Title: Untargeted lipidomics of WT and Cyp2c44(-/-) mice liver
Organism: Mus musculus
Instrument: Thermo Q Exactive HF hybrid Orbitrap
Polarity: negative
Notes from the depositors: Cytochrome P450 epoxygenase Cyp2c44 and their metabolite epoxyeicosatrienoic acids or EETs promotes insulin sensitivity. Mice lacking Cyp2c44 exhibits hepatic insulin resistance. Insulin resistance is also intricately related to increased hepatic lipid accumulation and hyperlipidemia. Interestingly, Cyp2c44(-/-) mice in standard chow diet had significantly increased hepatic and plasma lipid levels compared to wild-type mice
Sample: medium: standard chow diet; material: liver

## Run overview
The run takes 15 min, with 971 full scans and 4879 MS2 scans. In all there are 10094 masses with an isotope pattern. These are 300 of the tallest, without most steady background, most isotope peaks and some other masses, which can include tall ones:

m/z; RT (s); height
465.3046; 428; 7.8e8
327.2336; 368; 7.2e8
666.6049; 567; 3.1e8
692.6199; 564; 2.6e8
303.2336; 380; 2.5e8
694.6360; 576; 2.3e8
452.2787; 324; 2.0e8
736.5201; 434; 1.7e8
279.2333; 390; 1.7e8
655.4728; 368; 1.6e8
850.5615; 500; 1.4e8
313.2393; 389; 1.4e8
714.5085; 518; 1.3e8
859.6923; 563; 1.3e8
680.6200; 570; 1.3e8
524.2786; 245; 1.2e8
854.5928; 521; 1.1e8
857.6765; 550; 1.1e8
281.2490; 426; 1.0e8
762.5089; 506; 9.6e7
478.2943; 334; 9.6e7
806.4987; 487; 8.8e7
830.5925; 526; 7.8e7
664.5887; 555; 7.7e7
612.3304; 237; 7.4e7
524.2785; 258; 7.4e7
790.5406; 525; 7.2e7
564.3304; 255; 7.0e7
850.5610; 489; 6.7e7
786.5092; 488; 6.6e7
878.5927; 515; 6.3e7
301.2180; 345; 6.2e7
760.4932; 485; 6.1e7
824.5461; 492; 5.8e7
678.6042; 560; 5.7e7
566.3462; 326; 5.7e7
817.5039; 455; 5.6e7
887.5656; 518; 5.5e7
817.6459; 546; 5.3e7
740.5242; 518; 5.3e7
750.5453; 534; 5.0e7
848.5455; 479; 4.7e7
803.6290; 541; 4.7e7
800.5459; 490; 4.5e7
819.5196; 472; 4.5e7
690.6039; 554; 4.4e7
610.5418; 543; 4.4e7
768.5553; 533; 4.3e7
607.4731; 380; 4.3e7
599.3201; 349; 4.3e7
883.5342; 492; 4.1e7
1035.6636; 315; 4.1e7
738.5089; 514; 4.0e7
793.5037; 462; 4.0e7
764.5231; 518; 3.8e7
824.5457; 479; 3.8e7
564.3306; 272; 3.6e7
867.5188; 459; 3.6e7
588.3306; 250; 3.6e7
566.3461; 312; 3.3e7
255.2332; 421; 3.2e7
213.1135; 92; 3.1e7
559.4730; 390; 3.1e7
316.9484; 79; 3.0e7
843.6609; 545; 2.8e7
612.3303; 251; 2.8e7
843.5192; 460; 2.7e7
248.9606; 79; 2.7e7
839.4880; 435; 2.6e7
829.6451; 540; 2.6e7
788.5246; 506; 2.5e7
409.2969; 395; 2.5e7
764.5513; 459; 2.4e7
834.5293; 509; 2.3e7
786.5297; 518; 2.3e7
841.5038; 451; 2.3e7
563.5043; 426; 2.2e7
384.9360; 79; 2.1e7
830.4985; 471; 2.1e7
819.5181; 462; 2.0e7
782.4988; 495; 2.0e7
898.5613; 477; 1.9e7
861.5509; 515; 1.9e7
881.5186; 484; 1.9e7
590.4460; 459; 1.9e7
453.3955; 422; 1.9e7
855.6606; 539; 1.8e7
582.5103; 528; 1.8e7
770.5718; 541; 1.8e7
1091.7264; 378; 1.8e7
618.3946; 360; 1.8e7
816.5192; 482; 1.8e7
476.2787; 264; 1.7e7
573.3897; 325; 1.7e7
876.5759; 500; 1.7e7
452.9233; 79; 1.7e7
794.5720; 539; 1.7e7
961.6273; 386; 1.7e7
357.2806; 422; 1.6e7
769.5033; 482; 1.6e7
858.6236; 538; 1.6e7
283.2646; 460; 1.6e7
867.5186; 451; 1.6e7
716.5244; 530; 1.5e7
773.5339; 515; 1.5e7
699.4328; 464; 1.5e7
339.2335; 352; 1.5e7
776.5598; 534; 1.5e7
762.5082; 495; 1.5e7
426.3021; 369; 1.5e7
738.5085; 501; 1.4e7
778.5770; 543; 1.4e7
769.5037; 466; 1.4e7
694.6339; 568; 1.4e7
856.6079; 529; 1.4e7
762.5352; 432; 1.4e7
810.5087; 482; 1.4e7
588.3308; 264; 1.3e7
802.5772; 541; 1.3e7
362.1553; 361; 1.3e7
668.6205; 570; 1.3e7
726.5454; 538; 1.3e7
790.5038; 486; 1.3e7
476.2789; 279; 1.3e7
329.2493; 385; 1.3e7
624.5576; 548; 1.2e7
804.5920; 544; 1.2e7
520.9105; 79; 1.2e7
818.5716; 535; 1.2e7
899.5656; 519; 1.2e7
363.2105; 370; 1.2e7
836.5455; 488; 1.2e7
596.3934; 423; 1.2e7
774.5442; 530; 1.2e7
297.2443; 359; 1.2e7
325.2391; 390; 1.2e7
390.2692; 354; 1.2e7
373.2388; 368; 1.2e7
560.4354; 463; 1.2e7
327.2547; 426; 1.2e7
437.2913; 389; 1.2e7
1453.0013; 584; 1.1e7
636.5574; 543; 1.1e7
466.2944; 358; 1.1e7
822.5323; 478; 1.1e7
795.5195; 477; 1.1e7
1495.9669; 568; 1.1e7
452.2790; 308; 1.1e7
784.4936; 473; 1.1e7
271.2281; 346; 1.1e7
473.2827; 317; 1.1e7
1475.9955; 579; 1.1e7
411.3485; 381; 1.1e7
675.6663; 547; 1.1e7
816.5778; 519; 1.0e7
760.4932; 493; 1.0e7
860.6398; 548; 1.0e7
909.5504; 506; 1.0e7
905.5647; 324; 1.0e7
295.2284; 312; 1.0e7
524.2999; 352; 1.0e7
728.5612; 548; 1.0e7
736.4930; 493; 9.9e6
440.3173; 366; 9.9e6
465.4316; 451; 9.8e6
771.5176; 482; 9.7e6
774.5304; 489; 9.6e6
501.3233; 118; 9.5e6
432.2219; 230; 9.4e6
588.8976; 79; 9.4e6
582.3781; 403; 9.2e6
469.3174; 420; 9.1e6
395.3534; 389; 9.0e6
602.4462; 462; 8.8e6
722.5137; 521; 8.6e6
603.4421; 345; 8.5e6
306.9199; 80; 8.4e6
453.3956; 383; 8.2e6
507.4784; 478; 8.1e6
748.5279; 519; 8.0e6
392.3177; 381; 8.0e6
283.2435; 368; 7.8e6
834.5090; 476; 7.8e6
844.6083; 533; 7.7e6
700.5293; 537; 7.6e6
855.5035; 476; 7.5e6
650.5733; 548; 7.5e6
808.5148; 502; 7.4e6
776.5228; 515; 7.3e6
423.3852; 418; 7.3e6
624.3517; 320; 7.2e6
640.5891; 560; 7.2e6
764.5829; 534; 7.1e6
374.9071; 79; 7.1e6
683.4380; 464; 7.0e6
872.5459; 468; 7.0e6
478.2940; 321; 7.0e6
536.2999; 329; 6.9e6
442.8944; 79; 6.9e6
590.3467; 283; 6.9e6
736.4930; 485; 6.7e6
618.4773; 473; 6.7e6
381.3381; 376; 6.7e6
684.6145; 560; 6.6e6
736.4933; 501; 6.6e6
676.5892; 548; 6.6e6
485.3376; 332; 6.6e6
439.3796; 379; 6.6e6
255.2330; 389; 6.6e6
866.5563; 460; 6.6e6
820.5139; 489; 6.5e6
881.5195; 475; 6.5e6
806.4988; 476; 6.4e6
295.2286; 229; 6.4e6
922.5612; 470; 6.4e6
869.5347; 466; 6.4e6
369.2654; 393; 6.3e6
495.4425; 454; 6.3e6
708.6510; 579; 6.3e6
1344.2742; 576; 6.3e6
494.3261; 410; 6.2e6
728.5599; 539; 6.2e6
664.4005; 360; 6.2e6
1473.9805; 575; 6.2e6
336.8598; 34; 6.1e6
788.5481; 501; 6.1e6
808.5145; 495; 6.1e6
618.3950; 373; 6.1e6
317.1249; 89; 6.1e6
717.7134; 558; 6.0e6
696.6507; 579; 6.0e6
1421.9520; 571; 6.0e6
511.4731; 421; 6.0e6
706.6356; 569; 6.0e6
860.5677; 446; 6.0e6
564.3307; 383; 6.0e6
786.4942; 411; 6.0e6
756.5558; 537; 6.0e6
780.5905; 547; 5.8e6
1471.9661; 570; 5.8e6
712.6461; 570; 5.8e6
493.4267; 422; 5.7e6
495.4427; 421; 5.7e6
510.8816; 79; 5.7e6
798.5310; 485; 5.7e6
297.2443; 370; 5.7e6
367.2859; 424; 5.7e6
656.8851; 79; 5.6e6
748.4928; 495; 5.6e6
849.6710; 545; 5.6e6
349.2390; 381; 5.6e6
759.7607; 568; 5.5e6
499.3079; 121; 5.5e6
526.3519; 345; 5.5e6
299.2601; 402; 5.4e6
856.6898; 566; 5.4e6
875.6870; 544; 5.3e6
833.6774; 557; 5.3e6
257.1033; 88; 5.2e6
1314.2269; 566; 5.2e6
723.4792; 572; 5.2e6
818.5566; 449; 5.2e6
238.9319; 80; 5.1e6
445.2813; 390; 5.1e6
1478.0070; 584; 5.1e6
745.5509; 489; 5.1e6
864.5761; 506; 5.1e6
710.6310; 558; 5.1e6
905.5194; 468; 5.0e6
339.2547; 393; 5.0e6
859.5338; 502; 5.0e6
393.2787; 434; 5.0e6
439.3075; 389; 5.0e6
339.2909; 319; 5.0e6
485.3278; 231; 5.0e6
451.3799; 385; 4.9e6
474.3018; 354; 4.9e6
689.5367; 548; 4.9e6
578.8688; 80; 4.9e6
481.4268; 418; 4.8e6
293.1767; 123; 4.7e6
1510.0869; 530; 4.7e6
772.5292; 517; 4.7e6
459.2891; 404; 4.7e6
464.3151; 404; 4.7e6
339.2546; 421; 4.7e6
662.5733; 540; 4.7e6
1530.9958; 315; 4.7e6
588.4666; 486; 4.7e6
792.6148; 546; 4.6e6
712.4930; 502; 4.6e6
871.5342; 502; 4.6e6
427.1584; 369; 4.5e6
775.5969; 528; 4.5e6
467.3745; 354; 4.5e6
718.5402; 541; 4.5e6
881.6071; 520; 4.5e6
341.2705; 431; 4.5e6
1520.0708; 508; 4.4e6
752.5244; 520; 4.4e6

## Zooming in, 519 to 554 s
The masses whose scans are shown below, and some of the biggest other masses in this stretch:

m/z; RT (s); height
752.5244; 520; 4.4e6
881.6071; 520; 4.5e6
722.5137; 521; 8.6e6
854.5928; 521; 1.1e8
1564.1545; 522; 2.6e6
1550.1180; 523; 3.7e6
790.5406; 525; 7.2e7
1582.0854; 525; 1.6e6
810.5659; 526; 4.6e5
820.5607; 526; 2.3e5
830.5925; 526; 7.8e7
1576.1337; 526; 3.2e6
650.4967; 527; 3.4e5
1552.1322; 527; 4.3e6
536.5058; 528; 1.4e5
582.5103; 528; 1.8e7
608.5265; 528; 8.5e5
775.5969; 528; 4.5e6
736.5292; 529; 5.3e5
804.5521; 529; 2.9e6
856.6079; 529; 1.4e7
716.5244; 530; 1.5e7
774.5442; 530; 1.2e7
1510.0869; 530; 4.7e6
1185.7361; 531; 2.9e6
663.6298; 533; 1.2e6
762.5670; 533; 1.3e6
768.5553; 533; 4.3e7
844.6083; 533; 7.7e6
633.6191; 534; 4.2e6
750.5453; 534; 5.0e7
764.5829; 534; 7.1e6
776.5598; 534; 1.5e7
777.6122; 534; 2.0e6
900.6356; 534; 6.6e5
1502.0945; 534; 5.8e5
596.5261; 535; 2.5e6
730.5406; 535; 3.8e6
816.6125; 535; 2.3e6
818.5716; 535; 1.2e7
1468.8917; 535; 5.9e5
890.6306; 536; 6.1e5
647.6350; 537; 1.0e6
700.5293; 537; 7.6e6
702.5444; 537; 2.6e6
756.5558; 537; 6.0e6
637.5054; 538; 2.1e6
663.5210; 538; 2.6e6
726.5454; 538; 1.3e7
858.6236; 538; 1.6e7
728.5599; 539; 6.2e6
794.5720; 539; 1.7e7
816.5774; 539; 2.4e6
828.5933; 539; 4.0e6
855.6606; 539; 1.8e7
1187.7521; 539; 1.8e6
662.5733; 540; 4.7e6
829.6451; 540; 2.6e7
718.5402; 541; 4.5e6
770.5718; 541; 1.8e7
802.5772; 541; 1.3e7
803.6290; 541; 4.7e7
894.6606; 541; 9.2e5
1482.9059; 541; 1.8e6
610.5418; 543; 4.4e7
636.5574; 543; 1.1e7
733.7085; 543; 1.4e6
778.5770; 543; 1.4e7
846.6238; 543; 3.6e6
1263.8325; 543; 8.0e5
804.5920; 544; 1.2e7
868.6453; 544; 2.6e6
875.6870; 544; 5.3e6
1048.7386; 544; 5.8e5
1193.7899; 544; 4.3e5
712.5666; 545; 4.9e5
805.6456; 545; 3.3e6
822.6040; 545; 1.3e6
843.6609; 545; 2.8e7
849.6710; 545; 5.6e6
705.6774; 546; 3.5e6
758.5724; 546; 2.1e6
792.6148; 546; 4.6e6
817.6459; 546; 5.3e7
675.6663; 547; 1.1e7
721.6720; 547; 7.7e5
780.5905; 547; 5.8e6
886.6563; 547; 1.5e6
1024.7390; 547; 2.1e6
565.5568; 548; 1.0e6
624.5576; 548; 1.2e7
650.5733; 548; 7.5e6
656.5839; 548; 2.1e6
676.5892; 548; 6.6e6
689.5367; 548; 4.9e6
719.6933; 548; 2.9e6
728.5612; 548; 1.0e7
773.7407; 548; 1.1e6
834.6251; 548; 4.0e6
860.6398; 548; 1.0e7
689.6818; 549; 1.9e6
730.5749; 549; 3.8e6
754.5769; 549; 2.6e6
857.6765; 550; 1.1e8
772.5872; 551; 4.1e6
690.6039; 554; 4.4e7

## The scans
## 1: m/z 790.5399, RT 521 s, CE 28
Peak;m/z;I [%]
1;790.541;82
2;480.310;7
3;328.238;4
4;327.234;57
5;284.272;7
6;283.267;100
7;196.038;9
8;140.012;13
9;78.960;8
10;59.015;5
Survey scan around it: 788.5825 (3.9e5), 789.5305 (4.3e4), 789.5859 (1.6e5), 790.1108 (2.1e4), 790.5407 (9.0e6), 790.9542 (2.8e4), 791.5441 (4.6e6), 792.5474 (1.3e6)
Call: Fragment formulas: 327.234 C22H31O2-, 196.038 C5H11NO5P-, 140.012 C2H7NO4P-, 78.960 O3P-. The ion is C45H77NO8P-.

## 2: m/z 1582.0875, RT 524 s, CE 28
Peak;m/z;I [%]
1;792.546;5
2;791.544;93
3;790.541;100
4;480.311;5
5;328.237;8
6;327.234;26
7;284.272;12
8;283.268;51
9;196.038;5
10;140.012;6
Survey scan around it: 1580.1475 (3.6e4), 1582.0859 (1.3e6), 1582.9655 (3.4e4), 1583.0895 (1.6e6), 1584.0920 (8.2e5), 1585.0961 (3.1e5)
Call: The ion is C90H155N2O16P2-. Another ion of the same compound would help confirm this. Some main peaks are unassigned, so the spectrum may be mixed.

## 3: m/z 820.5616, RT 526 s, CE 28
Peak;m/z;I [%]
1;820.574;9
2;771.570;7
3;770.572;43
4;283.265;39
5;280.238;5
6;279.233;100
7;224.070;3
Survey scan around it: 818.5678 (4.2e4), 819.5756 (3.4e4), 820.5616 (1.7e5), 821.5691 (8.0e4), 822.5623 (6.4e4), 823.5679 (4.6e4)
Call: Assigned product ions: 283.265 C18H35O2-, 279.233 C18H31O2-. A weak lead: PC 36:2, C44H84NO8P, [M+Cl]-.

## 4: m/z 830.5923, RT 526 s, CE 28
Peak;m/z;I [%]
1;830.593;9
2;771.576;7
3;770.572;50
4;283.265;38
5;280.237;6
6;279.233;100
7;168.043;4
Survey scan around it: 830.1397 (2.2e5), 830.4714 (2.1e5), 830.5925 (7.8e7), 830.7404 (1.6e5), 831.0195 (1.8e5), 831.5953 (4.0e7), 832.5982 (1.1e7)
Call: Comes out with scan 3, and together they fit one molecule, C44H84NO8P, as [M+Cl]- there and [M+HCOO]- here. Fragments: 770.572 C43H81NO8P-, 283.265 C18H35O2-, 279.233 C18H31O2-. phosphatidylcholine; PC 18:0_18:2; C44H84NO8P; [M+HCOO]-.

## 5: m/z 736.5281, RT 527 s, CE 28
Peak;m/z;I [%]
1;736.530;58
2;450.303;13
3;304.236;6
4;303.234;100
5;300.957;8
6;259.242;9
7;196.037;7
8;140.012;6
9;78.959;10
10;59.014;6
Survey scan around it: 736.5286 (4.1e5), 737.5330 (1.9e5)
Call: Assigned ions: 303.234 C20H31O2-, 140.012 C2H7NO4P-, 78.959 O3P-, 59.014 C2H3O2-. Tentative composition C42H75NO7P-.

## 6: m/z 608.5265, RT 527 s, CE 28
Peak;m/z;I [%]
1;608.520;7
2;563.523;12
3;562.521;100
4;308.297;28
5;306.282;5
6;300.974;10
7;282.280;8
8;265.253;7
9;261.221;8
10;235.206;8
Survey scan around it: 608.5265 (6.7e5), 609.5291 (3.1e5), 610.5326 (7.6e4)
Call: Losses from the precursor: CH2O2 to 562.521. Tentative composition C37H70NO5-. This scan alone may not settle the call.

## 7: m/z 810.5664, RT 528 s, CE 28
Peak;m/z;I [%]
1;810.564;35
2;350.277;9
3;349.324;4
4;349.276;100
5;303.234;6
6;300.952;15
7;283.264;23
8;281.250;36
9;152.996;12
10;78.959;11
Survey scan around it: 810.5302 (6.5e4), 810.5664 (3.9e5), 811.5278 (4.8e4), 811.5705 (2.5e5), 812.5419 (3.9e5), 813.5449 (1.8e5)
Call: A weak lead: PE O-38:5, C43H78NO7P, [M+CH3COO]-. Another ion of the same compound would help confirm this.

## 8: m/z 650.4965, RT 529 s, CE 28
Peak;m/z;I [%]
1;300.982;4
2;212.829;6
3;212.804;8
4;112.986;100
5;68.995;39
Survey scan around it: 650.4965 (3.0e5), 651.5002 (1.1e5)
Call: Probably Cer 34:1;O2, C34H67NO3, as [M+CF3COO]-. Another ion of the same compound would help confirm this.

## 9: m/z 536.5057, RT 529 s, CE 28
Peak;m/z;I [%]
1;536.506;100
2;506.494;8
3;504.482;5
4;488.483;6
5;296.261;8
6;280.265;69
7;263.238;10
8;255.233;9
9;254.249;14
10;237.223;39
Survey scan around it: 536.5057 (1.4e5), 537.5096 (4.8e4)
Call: Comes out with scan 8, and together they fit one molecule, C34H67NO3, as [M+CF3COO]- there and [M-H]- here. Assigned ions: 280.265 C18H34NO-, 254.249 C16H32NO-, 237.223 C16H29O-. Lipid Cer 34:1;O2 (C34H67NO3, [M-H]-), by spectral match.

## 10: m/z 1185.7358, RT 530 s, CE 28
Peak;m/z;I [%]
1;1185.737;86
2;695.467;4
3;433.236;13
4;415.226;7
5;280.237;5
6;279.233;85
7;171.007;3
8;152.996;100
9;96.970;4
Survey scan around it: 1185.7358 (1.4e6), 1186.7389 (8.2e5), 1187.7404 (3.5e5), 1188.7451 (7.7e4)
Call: Fragments: 433.236 C21H38O7P-, 415.226 C21H36O6P-, 279.233 C18H31O2-, 152.996 C3H6O5P-. Ion C63H111O16P2-, likely [M-H]- of C63H112O16P2; structure open. Likely class: Glycerophospholipids.
Chance of each structure for C63H112O16P2 [M-H]-:
- CCCCCC=CCC=CCCCCCCCC(=O)OCC(O)COP(=O)(O)OCC(O)COP(=O)(O)OCC(COC(=O)CCCCCCCC=CCC=CCCCCC)OC(=O)CCCCCCCC=CCC=CCCCCC: 43%
- 1,2,2'-trilinoleoyl-,1'-monolysocardiolipin, CCCCCC=CCC=CCCCCCCCC(=O)OCC(COP(=O)(O)OCC(O)COP(=O)(O)OCC(CO)OC(=O)CCCCCCCC=CCC=CCCCCC)OC(=O)CCCCCCCC=CCC=CCCCCC: 15%
- not listed: 42%

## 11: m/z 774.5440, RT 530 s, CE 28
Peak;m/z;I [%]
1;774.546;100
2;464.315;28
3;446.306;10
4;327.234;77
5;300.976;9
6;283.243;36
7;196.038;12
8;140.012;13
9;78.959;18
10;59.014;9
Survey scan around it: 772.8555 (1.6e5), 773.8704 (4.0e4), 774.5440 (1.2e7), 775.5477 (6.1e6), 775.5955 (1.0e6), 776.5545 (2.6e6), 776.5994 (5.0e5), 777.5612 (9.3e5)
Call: Peaks explained: 464.315 C23H47NO6P-, 327.234 C22H31O2-, 283.243 C21H31-. A weak lead: PE O-40:7, C45H78NO7P, [M-H]-.

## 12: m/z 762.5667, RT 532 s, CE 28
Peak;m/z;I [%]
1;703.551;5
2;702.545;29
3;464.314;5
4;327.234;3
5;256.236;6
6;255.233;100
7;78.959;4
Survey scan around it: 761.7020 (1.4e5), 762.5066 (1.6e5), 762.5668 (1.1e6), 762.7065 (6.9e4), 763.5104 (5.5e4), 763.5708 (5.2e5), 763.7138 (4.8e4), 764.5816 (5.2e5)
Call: Losses from the precursor: C2H4O2 to 702.545. Ion C41H81NO9P-, likely [M+HCOO]- of C40H80NO7P; structure open. Likely class: Glycerophospholipids.

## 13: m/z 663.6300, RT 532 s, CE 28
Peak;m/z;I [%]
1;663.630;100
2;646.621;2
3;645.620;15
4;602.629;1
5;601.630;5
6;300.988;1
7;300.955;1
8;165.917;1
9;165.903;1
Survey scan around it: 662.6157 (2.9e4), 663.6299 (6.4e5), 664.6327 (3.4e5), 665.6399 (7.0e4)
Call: Losses from the precursor: H2O to 645.620. Ion C43H83O4-, likely [M-H]- of C43H84O4; structure open. Likely class: Fatty Acyls.
Chance of each structure for C43H84O4 [M-H]-:
- tritetracontanedioic acid, O=C(O)CCCCCCCCCCCCCCCCCCCCCCCCCCCCCCCCCCCCCCCCCC(=O)O: 10%
- 2,2-bis(15-methylhexadecyl)nonanedioic acid, CC(C)CCCCCCCCCCCCCCC(CCCCCCCCCCCCCCC(C)C)(CCCCCCC(=O)O)C(=O)O: 5%
- 2,2-bis(16-methylheptadecyl)heptanedioic acid, CC(C)CCCCCCCCCCCCCCCC(CCCCCCCCCCCCCCCC(C)C)(CCCCC(=O)O)C(=O)O: 4%
- not listed: 81%

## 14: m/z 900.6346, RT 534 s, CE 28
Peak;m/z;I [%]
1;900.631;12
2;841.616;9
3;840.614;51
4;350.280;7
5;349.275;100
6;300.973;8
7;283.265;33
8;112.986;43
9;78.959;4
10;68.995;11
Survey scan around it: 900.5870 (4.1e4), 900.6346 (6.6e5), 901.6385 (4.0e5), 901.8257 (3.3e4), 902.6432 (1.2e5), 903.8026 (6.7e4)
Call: Losses from the precursor: C2H4O2 to 840.614. Assigned ions: 840.614 C47H87NO9P-, 349.275 C22H37O3-, 283.265 C18H35O2-. Tentative composition C49H91NO11P-.
Chance of each structure for C48H90NO9P [M+HCOO]-:
- CCCCCCCCCCCCCCCCCC(=O)OCC(COP(=O)([O-])OCC[N+](C)(C)C)OC(=O)CCCCCCCCCCc1oc(CCCCC)c(C)c1C (in silico): 13%
- not listed: 87%

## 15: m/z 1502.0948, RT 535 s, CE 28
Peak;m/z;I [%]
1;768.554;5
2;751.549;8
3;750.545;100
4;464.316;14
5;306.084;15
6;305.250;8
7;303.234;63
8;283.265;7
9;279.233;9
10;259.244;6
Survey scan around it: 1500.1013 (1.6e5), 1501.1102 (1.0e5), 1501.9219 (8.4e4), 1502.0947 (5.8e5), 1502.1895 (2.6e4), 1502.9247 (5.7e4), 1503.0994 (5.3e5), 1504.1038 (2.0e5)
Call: The ion is C86H155N2O14P2-. Another ion of the same compound would help confirm this.

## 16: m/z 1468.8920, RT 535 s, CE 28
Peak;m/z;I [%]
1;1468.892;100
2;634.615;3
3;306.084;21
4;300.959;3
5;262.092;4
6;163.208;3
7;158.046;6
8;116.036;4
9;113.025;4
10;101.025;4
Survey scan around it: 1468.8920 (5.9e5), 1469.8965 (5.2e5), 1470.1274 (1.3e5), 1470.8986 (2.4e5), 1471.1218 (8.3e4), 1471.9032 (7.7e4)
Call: Small ions: 158.046 C6H8NO4-, 116.036 C4H6NO3-, 113.025 C5H5O3-, 101.025 C4H5O3-. Commonly read as 113.025 (hexuronic acid or hexose fragment), though other structures fit.

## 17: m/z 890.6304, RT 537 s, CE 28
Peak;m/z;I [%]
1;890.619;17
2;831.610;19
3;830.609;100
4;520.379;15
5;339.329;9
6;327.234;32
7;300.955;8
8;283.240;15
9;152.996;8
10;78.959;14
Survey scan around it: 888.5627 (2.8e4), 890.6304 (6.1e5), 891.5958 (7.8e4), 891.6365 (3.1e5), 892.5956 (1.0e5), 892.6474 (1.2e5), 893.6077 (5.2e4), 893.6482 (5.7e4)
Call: Losses from the precursor: C2H4O2 to 830.609. Fragments: 830.609 C49H85NO7P-, 327.234 C22H31O2-, 152.996 C3H6O5P-, 78.959 O3P-. A weak lead: PC O-42:7, C50H88NO7P, [M+HCOO]-.

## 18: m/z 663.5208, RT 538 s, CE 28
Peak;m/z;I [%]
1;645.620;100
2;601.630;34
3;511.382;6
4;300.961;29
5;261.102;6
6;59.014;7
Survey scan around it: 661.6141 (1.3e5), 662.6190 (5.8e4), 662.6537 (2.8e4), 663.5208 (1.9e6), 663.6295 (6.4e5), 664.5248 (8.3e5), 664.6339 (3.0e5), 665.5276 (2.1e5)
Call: Reads as inorganic or metal-containing ion.

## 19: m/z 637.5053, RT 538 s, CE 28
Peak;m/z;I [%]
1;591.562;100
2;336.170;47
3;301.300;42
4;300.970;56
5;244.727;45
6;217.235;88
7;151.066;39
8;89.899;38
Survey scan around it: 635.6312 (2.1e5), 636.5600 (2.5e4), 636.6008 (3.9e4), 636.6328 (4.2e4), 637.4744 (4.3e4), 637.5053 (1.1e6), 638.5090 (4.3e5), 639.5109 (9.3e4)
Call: Tentative composition C36H68F3O5-. Another ion of the same compound would help confirm this.

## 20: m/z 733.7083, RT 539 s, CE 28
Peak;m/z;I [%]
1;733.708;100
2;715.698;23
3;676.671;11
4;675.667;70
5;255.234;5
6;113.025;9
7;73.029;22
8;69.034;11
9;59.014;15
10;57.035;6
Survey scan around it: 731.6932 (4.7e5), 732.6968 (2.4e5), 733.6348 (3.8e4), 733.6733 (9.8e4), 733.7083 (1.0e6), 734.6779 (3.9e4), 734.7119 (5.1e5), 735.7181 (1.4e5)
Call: Losses from the precursor: H2O to 715.698. Peaks explained: 715.698 C48H91O3-, 675.667 C45H87O3-. A weak lead: FA 48:1;O2, C48H94O4, [M-H]-.

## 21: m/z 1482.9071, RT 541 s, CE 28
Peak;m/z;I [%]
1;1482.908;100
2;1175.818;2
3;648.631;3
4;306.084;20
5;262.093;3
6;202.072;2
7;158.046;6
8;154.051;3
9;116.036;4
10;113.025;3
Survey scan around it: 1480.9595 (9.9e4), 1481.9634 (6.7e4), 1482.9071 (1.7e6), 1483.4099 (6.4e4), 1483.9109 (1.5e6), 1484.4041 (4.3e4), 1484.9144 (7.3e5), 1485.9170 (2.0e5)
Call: Fragment formulas: 306.084 C11H16NO9-, 158.046 C6H8NO4-. [M-H]- of C73H133N3O27; a weak lead is CCCCCCCCCCCCCC=CC(O)C(COC1OC(CO)C(OC2OC(CO)C(OC3OC(CO)C(O)C(O)C3NC(C)=O)C(OC3(C(=O)O)CC(O)C(NC(=O)CO)C(C(O)C(O)CO)O3)C2O)C(O)C1O)NC(=O)CCCCCCCCCCCCCCCCCCCCCCC or something close to it.
Chance of each structure for C73H133N3O27 [M-H]-:
- CCCCCCCCCCCCCC=CC(O)C(COC1OC(CO)C(OC2OC(CO)C(OC3OC(CO)C(O)C(O)C3NC(C)=O)C(OC3(C(=O)O)CC(O)C(NC(=O)CO)C(C(O)C(O)CO)O3)C2O)C(O)C1O)NC(=O)CCCCCCCCCCCCCCCCCCCCCCC: 19%
- not listed: 81%

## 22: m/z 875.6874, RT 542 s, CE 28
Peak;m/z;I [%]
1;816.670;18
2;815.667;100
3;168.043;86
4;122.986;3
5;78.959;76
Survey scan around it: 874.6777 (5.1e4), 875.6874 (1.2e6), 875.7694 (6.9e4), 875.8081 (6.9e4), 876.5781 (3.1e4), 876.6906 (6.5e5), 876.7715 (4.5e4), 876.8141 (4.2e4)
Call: Losses from the precursor: C2H4O2 to 815.667. Fragments: 815.667 C46H92N2O7P-, 168.043 C4H11NO4P-, 78.959 O3P-. Probably SM 42:1;O3, C47H95N2O7P, as [M+HCOO]-.

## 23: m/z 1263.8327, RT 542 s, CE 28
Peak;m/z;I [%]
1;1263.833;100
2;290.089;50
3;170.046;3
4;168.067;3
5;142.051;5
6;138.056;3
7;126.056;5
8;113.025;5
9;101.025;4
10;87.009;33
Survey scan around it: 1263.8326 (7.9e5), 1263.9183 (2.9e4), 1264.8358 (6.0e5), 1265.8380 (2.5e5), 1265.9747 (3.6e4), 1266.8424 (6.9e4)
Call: Peaks explained: 290.089 C11H16NO8-, 142.051 C6H8NO3-, 126.056 C6H8NO2-, 113.025 C5H5O3-, 101.025 C4H5O3-, 87.009 C3H3O3-. Ion C65H119N2O21-, likely [M-H]- of C65H120N2O21; structure open.
Chance of each structure for C65H120N2O21 [M-H]-:
- GM3 d18:1/24:0, CCCCCCCCCCCCCC=CC(O)C(COC1OC(CO)C(OC2OC(CO)C(O)C(OC3(C(=O)O)CC(O)C(NC(C)=O)C(C(O)C(O)CO)O3)C2O)C(O)C1O)NC(=O)CCCCCCCCCCCCCCCCCCCCCCC: 28%
- GM3 d20:1/22:0, CCCCCCCCCCCCCCCC=CC(O)C(COC1OC(CO)C(OC2OC(CO)C(O)C(OC3(C(=O)O)CC(O)C(NC(C)=O)C(C(O)C(O)CO)O3)C2O)C(O)C1O)NC(=O)CCCCCCCCCCCCCCCCCCCCC: 10%
- not listed: 62%

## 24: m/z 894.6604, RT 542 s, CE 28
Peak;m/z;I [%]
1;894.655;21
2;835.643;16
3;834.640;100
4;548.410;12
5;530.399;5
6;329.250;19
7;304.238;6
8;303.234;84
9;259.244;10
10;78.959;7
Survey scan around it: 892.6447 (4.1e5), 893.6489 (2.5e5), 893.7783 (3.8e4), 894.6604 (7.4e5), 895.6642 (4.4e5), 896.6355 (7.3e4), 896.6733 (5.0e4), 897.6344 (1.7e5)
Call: Losses from the precursor: C2H4O2 to 834.640. Assigned ions: 834.640 C49H89NO7P-, 303.234 C20H31O2-. Ion C51H93NO9P-, likely [M+HCOO]- of C50H92NO7P; structure open. Likely class: Glycerophospholipids.

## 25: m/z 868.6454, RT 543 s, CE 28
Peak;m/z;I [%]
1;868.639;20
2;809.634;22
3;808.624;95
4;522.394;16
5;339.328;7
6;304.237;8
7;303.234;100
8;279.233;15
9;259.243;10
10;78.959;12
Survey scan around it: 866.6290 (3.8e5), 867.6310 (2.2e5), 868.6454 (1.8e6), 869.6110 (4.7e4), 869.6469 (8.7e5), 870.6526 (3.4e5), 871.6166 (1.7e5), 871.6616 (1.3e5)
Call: Losses from the precursor: C2H4O2 to 808.624. Fragments: 808.624 C47H87NO7P-, 522.394 C27H57NO6P-, 303.234 C20H31O2-, 279.233 C18H31O2-. A weak lead: PC O-40:4, C48H90NO7P, [M+HCOO]-.

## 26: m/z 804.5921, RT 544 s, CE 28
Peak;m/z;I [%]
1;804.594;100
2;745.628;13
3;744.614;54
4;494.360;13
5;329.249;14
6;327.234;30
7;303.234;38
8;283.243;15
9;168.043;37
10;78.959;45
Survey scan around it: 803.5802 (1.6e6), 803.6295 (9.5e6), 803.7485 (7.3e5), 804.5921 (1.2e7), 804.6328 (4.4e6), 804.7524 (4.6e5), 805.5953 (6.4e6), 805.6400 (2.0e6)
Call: Assigned ions: 329.249 C22H33O2-, 327.234 C22H31O2-, 303.234 C20H31O2-, 283.243 C21H31-, 168.043 C4H11NO4P-, 78.959 O3P-. Tentative composition C47H83NO7P-. Likely class: Glycerophospholipids.

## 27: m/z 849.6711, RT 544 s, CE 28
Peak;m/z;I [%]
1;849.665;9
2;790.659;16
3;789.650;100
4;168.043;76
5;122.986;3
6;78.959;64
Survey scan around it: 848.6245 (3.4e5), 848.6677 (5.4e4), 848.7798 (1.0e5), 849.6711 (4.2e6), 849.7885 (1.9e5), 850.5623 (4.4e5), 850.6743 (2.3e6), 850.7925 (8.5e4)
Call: Losses from the precursor: C2H4O2 to 789.650. Assigned product ions: 789.650 C44H90N2O7P-, 168.043 C4H11NO4P-. Probably SM 40:0;O3, C45H93N2O7P, as [M+HCOO]-.

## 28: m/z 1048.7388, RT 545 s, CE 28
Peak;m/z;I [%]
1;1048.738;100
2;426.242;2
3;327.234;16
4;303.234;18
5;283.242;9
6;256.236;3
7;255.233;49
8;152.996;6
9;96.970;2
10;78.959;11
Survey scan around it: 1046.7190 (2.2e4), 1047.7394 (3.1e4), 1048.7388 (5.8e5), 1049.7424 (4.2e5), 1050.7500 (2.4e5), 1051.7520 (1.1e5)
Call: Assigned product ions: 426.242 C22H37NO5P-, 327.234 C22H31O2-, 303.234 C20H31O2-, 255.233 C16H31O2-, 152.996 C3H6O5P-, 78.959 O3P-. [M-H]- of C63H104NO9P; a weak lead is CCC=CCC=CCC=CCC=CCC=CCC=CCCC(=O)OC(COC(=O)CCCCCCCCCCCCCCC)COP(=O)(O)OCCNC(=O)CCCC=CCC=CCC=CCC=CCCCCC or something close to it. Likely class: Glycerophospholipids.
Chance of each structure for C63H104NO9P [M-H]-:
- CCC=CCC=CCC=CCC=CCC=CCC=CCCC(=O)OC(COC(=O)CCCCCCCCCCCCCCC)COP(=O)(O)OCCNC(=O)CCCC=CCC=CCC=CCC=CCCCCC: 35%
- CCC=CCC=CCC=CCC=CCC=CCC=CCCC(=O)NCCOP(=O)(O)OCC(COC(=O)CCCCCCCCCCCCCCC)OC(=O)CCCC=CCC=CCC=CCC=CCCCCC: 11%
- CCC=CCC=CCC=CCC=CCC=CCC=CCCC(=O)NCCOP(=O)(O)OCC(COC(=O)CCCC=CCC=CCC=CCC=CCCCCC)OC(=O)CCCCCCCCCCCCCCC: 3%
- CCC=CCC=CCC=CCC=CCC=CCC=CCCC(=O)OCC(COP(=O)(O)OCCNC(=O)CCCC=CCC=CCC=CCC=CCCCCC)OC(=O)CCCCCCCCCCCCCCC: 3%
- not listed: 48%

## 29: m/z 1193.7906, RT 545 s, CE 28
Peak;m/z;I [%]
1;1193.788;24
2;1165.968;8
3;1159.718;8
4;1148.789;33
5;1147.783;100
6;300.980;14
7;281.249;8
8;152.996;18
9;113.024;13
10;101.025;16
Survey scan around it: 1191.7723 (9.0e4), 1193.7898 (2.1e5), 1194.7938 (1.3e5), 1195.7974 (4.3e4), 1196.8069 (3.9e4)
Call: Losses from the precursor: CH2O2 to 1147.783. Assigned product ions: 1147.783 C60H111N2O18-, 300.980 C5H5N2O13-, 101.025 C4H5O3-. Tentative composition C61H113N2O20-.

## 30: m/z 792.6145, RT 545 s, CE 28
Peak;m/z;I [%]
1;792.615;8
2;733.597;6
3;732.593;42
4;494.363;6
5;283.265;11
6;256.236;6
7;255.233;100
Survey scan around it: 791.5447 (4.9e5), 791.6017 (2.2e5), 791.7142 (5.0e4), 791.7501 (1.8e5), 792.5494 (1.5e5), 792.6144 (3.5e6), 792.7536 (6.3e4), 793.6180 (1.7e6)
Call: Losses from the precursor: C2H4O2 to 732.593. Fragment formulas: 732.593 C41H83NO7P-, 255.233 C16H31O2-. A weak lead: PC O-34:0, C42H86NO7P, [M+HCOO]-.

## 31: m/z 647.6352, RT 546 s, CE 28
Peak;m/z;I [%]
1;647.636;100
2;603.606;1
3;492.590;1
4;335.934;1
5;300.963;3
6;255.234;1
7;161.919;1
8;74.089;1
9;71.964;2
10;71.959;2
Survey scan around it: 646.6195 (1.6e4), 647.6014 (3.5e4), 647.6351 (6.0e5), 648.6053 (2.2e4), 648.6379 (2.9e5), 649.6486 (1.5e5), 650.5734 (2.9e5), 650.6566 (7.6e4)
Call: Reads as inorganic or metal-containing ion.

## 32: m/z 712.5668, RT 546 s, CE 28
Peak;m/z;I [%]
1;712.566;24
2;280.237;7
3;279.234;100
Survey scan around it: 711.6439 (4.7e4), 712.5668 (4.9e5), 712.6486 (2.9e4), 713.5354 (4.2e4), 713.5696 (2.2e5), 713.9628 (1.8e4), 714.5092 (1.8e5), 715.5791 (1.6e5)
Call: Tentative composition C41H79NO6P-.

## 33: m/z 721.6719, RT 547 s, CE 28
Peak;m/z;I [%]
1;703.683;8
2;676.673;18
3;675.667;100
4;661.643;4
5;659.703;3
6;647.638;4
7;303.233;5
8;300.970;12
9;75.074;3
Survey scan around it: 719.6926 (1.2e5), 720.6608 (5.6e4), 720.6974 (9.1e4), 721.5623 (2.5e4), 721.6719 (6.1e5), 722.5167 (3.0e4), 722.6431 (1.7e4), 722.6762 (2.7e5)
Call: Losses from the precursor: CH2O2 to 675.667. Ranked ion formulas (unconfirmed): C46H89O5-, score 0.95. Assuming C46H89O5-: peaks explained: 675.667 C45H87O3-, 303.233 C20H31O2-.

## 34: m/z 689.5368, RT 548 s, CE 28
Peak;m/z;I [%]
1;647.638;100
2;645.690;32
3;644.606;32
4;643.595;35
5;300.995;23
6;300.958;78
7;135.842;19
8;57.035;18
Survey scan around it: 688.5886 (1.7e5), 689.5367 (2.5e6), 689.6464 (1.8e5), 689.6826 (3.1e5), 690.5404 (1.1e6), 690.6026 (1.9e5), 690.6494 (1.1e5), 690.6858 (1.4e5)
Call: Tentative composition C42H73O7-.

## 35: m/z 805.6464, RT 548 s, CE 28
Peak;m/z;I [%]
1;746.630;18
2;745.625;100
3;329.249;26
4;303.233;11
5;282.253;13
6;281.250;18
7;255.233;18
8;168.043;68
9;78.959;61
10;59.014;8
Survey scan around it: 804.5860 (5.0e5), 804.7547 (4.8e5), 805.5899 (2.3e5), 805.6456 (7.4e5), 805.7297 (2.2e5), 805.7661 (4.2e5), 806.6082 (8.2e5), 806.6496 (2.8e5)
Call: Losses from the precursor: C2H4O2 to 745.625. Probably SM 38:0;O2, C43H89N2O6P, as [M+HCOO]-. This scan alone may not settle the call. The spectrum may be mixed.

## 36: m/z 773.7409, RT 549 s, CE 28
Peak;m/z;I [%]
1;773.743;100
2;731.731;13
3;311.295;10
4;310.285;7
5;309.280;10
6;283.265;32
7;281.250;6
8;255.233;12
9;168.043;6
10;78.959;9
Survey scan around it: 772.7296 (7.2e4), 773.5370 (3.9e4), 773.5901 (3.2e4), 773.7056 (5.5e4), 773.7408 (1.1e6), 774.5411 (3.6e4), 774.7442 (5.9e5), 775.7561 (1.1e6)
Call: Losses from the precursor: C2H2O to 731.731. Tentative composition C51H97O4-. Likely class: Glycerolipids.
Chance of each structure for C51H98O4 [M-H]-:
- 31-icos-13-enoyloxyhentriacontanoic acid, CCCCCCC=CCCCCCCCCCCCC(=O)OCCCCCCCCCCCCCCCCCCCCCCCCCCCCCCC(=O)O: 14%
- 33-[(Z)-octadec-9-enoyl]oxytritriacontanoic acid, CCCCCCCCC=CCCCCCCCC(=O)OCCCCCCCCCCCCCCCCCCCCCCCCCCCCCCCCC(=O)O: 12%
- 31-icos-11-enoyloxyhentriacontanoic acid, CCCCCCCCC=CCCCCCCCCCC(=O)OCCCCCCCCCCCCCCCCCCCCCCCCCCCCCCC(=O)O: 11%
- not listed: 63%

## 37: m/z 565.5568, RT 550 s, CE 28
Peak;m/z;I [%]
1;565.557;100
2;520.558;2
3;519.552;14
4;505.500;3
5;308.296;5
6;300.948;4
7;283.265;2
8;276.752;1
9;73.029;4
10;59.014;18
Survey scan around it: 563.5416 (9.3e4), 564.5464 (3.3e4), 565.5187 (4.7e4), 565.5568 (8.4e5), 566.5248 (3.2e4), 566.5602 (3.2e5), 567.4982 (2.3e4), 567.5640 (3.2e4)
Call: Assigned ions: 519.552 C36H71O-, 505.500 C34H65O2-, 73.029 C3H5O2-, 59.014 C2H3O2-. The ion is C37H73O3-.

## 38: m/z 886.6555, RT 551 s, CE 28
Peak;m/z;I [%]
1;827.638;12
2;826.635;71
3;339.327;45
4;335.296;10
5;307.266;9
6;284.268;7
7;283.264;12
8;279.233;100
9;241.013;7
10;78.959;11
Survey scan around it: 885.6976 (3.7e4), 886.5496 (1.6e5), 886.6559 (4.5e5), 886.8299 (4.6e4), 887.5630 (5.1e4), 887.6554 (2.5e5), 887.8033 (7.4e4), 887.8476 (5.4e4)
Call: Fragments: 826.635 C47H89NO8P-, 339.327 C22H43O2-, 283.264 C18H35O2-, 279.233 C18H31O2-. The fragments point to phosphatidylcholine: PC 18:2_22:0, C48H92NO8P, [M+HCOO]-.

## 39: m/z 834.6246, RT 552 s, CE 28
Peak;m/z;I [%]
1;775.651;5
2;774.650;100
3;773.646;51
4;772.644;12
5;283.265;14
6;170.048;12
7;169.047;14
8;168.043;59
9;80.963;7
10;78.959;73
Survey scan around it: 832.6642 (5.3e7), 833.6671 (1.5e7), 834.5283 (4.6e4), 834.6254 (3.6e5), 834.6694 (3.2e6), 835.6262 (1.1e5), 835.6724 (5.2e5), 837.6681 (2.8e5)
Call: Fragments: 283.265 C18H35O2-, 168.043 C4H11NO4P-, 78.959 O3P-. Tentative composition C45H89NO10P-. The spectrum may be mixed.

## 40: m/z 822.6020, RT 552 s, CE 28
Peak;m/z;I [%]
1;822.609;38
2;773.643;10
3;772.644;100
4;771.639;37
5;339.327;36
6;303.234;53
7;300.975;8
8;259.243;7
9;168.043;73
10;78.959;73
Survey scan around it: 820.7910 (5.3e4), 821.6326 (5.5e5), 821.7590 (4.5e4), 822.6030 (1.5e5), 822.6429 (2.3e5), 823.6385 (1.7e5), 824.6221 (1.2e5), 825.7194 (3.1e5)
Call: Assigned product ions: 168.043 C4H11NO4P-, 78.959 O3P-. The ion is C47H85NO8P-. The spectrum may be mixed.

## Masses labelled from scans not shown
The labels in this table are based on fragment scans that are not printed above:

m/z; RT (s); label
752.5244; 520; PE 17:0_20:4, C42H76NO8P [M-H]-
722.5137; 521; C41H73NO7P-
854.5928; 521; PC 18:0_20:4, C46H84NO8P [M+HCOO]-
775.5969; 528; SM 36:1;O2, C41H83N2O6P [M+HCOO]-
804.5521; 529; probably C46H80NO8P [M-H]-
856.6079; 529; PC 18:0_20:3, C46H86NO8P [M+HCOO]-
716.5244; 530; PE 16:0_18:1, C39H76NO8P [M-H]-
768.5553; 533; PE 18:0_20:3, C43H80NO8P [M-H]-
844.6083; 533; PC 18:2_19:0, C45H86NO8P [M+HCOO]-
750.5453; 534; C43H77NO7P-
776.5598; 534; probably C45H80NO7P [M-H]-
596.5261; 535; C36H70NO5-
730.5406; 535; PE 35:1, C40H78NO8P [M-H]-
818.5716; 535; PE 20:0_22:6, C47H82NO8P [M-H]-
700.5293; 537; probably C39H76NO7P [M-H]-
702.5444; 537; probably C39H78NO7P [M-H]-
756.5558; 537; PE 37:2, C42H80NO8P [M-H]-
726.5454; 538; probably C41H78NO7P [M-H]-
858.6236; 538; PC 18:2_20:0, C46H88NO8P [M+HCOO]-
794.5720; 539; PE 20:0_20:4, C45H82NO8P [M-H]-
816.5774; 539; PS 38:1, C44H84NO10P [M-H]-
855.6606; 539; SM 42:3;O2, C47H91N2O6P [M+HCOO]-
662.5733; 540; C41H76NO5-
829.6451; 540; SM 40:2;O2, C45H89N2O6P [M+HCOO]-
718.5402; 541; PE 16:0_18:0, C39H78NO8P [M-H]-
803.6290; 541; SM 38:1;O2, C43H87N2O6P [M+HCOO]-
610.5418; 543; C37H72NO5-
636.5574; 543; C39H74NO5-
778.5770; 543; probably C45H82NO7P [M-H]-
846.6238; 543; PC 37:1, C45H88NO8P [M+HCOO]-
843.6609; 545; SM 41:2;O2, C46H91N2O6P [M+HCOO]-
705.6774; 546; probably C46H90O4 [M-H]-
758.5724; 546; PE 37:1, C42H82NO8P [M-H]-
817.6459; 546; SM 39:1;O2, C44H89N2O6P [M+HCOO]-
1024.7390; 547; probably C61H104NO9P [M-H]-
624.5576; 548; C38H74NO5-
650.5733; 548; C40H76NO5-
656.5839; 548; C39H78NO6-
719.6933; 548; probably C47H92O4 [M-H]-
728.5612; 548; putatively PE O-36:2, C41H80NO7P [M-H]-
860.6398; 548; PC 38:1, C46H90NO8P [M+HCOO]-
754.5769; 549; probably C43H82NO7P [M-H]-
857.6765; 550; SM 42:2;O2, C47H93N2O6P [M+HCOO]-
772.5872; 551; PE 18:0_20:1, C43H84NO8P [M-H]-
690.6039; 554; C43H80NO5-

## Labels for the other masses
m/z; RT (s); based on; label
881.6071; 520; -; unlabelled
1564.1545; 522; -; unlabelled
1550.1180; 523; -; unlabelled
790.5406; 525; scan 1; probably C45H77NO8P-
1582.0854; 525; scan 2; probably C90H155N2O16P2- (the spectrum may be mixed)
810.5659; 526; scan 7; tentatively PE O-38:5, C43H78NO7P [M+CH3COO]-
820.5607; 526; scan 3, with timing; probably [M+Cl]- of the molecule that gives 830.5925 (PC 18:0_18:2)
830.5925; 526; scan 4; PC 18:0_18:2, C44H84NO8P [M+HCOO]-
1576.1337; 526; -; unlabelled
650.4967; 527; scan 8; likely Cer 34:1;O2, C34H67NO3 [M+CF3COO]-
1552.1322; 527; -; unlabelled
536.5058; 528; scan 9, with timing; probably [M-H]- of the molecule that gives 650.4967 (likely Cer 34:1;O2)
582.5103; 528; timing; probably [M+HCOO]- of the molecule that gives 650.4967 (likely Cer 34:1;O2)
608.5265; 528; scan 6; tentatively C37H70NO5-
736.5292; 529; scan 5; tentatively C42H75NO7P-
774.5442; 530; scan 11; tentatively PE O-40:7, C45H78NO7P [M-H]-
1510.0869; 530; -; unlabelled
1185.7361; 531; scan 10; probably C63H112O16P2 [M-H]-
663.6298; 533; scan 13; probably C43H84O4 [M-H]-
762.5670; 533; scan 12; probably C40H80NO7P [M+HCOO]-
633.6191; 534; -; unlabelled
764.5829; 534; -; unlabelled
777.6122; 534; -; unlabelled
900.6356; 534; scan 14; tentatively C49H91NO11P-
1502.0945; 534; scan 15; probably C86H155N2O14P2-
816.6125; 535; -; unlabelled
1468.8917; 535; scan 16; unlabelled
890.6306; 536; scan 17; tentatively PC O-42:7, C50H88NO7P [M+HCOO]-
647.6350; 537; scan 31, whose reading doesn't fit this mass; unlabelled
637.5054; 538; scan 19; tentatively C36H68F3O5-
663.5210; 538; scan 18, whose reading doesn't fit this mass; unlabelled
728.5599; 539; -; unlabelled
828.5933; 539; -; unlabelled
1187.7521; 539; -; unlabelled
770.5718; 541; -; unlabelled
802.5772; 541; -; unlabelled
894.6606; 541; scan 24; probably C50H92NO7P [M+HCOO]-
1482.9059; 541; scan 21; tentatively CCCCCCCCCCCCCC=CC(O)C(COC1OC(CO)C(OC2OC(CO)C(OC3OC(CO)C(O)C(O)C3NC(C)=O)C(OC3(C(=O)O)CC(O)C(NC(=O)CO)C(C(O)C(O)CO)O3)C2O)C(O)C1O)NC(=O)CCCCCCCCCCCCCCCCCCCCCCC or an isomer, C73H133N3O27 [M-H]-
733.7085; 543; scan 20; tentatively FA 48:1;O2, C48H94O4 [M-H]-
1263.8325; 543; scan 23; probably C65H120N2O21 [M-H]-
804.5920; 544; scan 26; tentatively C47H83NO7P-
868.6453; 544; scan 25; tentatively PC O-40:4, C48H90NO7P [M+HCOO]-
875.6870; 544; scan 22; likely SM 42:1;O3, C47H95N2O7P [M+HCOO]-
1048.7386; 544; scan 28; tentatively CCC=CCC=CCC=CCC=CCC=CCC=CCCC(=O)OC(COC(=O)CCCCCCCCCCCCCCC)COP(=O)(O)OCCNC(=O)CCCC=CCC=CCC=CCC=CCCCCC or an isomer, C63H104NO9P [M-H]-
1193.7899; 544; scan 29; tentatively C61H113N2O20-
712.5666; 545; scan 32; tentatively C41H79NO6P-
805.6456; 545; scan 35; likely SM 38:0;O2, C43H89N2O6P [M+HCOO]- (the spectrum may be mixed)
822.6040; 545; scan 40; C47H85NO8P- (the spectrum may be mixed)
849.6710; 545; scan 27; likely SM 40:0;O3, C45H93N2O7P [M+HCOO]-
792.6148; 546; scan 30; tentatively PC O-34:0, C42H86NO7P [M+HCOO]-
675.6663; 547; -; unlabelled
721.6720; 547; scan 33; unlabelled
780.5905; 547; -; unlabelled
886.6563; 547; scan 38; PC 18:2_22:0, C48H92NO8P [M+HCOO]-
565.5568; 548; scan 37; C37H73O3-
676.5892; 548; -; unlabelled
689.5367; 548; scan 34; tentatively C42H73O7-
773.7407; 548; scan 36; tentatively C51H97O4-
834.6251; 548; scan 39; tentatively C45H89NO10P- (the spectrum may be mixed)
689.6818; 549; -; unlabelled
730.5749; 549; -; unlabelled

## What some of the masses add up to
- At 526 s, 2 masses probably come from one molecule, PC 18:0_18:2 (C44H84NO8P): 830.5925 [M+HCOO]- and 820.5607 [M+Cl]-.
- At 527 s, 3 masses probably come from one molecule, likely Cer 34:1;O2 (C34H67NO3): 650.4967 [M+CF3COO]-, 536.5058 [M-H]- and 582.5103 [M+HCOO]-.